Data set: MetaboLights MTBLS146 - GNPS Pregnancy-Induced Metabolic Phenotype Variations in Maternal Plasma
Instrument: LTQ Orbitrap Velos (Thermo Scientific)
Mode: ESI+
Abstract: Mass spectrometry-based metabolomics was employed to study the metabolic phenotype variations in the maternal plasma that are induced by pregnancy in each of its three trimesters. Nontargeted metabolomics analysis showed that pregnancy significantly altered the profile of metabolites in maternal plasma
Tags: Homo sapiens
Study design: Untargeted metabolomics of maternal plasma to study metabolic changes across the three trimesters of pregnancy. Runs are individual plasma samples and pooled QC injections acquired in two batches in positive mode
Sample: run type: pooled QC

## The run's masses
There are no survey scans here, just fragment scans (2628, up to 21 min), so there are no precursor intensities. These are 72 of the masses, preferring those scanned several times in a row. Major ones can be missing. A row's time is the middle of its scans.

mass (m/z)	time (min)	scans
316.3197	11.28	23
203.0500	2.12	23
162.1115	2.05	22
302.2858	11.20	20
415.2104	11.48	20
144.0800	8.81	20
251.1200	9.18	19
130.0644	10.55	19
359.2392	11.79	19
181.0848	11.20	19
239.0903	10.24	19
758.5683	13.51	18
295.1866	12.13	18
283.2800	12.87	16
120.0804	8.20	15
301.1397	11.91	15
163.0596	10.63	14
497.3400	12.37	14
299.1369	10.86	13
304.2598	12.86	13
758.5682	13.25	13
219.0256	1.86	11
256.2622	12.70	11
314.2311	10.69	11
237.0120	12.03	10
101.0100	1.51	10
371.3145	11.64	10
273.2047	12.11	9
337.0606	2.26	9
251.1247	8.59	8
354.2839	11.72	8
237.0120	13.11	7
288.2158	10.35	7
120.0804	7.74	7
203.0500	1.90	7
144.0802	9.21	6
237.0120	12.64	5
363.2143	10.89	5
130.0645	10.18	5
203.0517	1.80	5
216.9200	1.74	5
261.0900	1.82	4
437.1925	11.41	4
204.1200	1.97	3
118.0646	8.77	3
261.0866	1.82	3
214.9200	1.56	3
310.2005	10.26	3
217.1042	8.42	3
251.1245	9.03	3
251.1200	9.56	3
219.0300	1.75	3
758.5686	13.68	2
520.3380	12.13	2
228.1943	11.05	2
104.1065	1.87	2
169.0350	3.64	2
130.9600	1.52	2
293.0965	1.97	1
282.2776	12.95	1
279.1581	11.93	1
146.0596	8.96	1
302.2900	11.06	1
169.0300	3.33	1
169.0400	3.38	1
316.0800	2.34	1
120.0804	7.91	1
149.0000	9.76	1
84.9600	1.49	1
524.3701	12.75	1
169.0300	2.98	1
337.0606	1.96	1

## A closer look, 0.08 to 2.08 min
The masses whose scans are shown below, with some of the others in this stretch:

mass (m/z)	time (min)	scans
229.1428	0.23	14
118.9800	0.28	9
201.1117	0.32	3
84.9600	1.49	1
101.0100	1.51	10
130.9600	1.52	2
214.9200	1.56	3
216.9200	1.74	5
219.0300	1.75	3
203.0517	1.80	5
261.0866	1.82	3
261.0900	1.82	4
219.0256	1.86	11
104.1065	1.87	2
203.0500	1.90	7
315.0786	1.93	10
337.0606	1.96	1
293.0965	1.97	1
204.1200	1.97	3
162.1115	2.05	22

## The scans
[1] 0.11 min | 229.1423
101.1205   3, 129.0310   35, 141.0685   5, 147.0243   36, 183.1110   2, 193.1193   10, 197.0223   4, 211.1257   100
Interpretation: Ion formula probably C12H21O4+. A better scan would help confirm this. Some main peaks are unassigned, so the spectrum may be mixed.

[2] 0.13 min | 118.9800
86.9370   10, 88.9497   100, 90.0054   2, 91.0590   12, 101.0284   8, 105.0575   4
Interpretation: Likely inorganic or metal-containing ion.

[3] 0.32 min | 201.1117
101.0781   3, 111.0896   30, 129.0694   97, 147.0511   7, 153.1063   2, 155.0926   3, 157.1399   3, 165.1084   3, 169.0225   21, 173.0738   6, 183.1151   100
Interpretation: Ion formula probably C10H17O4+. A better scan would help confirm this. Some main peaks are unassigned, so the spectrum may be mixed.

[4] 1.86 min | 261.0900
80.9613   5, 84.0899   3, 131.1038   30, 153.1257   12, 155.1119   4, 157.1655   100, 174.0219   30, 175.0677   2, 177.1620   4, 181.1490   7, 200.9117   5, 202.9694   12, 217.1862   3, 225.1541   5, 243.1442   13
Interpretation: Ion formula probably C8H18N2NaO4S+. A better scan would help confirm this. Some main peaks are unassigned, so the spectrum may be mixed.

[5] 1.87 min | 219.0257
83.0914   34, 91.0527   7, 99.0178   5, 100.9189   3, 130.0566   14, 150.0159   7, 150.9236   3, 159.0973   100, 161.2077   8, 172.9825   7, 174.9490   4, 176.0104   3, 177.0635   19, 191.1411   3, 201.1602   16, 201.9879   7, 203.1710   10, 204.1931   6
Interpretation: Likely inorganic or metal-containing ion. A better scan would help confirm this.

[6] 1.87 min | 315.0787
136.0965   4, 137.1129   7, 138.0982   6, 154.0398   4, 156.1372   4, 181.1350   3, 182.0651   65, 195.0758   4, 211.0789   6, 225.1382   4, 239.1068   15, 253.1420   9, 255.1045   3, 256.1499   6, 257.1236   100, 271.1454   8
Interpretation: Ion formula probably C10H16N2NaO8+. A better scan would help confirm this. Some main peaks are unassigned, so the spectrum may be mixed.

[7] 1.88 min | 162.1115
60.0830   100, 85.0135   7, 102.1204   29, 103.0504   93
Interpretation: Ion formula probably C7H16NO3+. A better scan would help confirm this. Some main peaks are unassigned, so the spectrum may be mixed.

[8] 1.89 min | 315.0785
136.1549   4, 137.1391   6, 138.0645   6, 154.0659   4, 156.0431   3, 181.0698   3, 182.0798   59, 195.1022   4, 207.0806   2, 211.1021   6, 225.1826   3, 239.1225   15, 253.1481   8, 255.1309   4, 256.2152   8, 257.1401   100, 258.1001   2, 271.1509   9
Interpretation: Ion formula probably C10H16N2NaO8+. A better scan would help confirm this. Some main peaks are unassigned, so the spectrum may be mixed.

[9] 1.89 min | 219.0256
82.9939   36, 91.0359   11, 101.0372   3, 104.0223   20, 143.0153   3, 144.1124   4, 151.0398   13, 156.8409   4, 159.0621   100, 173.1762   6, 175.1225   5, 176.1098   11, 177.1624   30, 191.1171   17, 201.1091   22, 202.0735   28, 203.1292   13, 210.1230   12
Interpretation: Likely inorganic or metal-containing ion. A better scan would help confirm this.

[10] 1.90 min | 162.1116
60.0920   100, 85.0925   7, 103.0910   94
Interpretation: Ion formula probably C7H16NO3+. A better scan would help confirm this. Some main peaks are unassigned, so the spectrum may be mixed.

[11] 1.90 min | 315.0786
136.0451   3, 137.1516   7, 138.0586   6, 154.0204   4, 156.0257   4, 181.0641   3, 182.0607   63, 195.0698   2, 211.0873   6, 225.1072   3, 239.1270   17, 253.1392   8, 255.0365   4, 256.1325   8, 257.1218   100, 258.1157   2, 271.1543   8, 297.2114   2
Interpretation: Ion formula probably C10H16N2NaO8+. A better scan would help confirm this. Some main peaks are unassigned, so the spectrum may be mixed.

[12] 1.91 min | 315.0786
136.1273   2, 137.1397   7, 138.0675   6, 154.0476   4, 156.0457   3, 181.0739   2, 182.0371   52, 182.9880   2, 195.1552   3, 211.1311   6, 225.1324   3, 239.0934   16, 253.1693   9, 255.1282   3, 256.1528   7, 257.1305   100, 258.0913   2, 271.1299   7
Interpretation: Ion formula probably C10H16N2NaO8+. Some main peaks are unassigned, so the spectrum may be mixed.

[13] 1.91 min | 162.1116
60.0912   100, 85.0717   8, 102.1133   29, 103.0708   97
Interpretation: Ion formula probably C7H16NO3+. A better scan would help confirm this. Some main peaks are unassigned, so the spectrum may be mixed.

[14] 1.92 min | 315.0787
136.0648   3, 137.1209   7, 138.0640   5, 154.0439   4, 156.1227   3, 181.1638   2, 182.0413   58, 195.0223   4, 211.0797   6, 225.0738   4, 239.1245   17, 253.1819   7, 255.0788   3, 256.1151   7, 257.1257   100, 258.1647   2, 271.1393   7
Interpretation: Ion formula probably C10H16N2NaO8+. A better scan would help confirm this. Some main peaks are unassigned, so the spectrum may be mixed.

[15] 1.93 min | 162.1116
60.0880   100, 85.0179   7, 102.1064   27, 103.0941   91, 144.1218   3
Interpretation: Ion formula probably C7H16NO3+. A better scan would help confirm this. Some main peaks are unassigned, so the spectrum may be mixed.

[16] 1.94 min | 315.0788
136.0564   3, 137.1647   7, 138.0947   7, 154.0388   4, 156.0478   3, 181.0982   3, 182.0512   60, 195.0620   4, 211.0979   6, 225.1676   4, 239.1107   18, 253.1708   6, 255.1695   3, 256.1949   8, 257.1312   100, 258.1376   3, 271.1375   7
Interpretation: The ion is C10H16N2NaO8+. A better scan would help confirm this. Some main peaks are unassigned, so the spectrum may be mixed.

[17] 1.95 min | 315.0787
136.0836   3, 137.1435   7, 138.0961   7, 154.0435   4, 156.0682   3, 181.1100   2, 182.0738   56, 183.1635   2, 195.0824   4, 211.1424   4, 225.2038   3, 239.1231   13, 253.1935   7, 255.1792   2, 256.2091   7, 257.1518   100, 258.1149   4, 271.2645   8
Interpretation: Ion formula probably C10H16N2NaO8+. A better scan would help confirm this. Some main peaks are unassigned, so the spectrum may be mixed.

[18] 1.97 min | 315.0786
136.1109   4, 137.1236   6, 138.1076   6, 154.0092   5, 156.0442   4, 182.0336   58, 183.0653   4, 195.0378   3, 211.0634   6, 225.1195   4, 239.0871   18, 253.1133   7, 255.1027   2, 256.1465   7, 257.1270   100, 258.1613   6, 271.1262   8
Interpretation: Ion formula probably C10H16N2NaO8+. A better scan would help confirm this. Some main peaks are unassigned, so the spectrum may be mixed.

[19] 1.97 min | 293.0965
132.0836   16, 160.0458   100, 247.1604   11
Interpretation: The ion is C10H17N2O8+. A better scan would help confirm this.

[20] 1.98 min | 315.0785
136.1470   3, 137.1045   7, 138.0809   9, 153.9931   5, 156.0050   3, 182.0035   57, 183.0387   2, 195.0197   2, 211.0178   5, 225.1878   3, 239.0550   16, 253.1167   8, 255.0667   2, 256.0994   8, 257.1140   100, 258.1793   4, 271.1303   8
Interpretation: The ion is C10H16N2NaO8+. A better scan would help confirm this. Some main peaks are unassigned, so the spectrum may be mixed.

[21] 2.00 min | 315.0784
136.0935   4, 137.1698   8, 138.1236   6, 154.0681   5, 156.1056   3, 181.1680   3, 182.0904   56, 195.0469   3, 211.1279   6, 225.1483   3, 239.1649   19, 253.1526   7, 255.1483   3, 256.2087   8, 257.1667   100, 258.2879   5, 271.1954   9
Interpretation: Ion formula probably C10H16N2NaO8+. A better scan would help confirm this. Some main peaks are unassigned, so the spectrum may be mixed.

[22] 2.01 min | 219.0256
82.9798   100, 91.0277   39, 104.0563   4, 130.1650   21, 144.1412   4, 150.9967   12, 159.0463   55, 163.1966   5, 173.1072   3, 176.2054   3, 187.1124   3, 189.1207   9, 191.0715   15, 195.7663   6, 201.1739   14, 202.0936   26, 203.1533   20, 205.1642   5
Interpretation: Likely inorganic or metal-containing ion. A better scan would help confirm this.

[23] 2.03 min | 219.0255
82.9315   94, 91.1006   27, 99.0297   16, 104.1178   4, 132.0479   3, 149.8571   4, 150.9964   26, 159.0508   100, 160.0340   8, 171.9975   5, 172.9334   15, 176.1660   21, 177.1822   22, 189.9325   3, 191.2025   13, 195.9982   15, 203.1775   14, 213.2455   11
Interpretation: Likely inorganic or metal-containing ion. A better scan would help confirm this.

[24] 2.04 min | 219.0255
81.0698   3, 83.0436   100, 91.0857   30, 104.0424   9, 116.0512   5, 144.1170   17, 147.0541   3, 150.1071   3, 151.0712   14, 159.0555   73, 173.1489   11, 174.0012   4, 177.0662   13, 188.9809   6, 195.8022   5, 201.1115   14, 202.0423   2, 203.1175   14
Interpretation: Likely inorganic or metal-containing ion. A better scan would help confirm this.

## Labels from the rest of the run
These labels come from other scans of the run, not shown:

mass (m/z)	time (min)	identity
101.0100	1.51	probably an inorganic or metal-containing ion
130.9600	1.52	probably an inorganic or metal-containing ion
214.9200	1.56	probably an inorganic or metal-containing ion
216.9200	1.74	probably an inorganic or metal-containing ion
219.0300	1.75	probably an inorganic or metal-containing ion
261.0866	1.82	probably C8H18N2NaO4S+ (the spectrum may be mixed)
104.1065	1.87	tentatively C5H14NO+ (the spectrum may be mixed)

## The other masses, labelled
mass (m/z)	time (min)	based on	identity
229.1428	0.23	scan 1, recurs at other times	tentatively C12H21O4+ (the spectrum may be mixed) (perhaps background, or a peak's tail)
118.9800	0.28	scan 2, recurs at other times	probably an inorganic or metal-containing ion (perhaps background, or a peak's tail)
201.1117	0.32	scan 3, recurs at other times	tentatively C10H17O4+ (the spectrum may be mixed) (perhaps background, or a peak's tail)
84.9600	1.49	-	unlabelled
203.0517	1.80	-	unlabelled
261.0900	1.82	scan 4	tentatively C8H18N2NaO4S+ (the spectrum may be mixed)
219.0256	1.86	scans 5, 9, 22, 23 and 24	probably an inorganic or metal-containing ion
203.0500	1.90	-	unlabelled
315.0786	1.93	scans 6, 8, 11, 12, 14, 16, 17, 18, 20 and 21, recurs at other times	tentatively C10H16N2NaO8+ (the spectrum may be mixed) (perhaps background, or a peak's tail)
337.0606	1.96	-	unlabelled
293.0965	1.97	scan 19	probably C10H17N2O8+
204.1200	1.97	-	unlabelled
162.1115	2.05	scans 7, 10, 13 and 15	tentatively C7H16NO3+ (the spectrum may be mixed)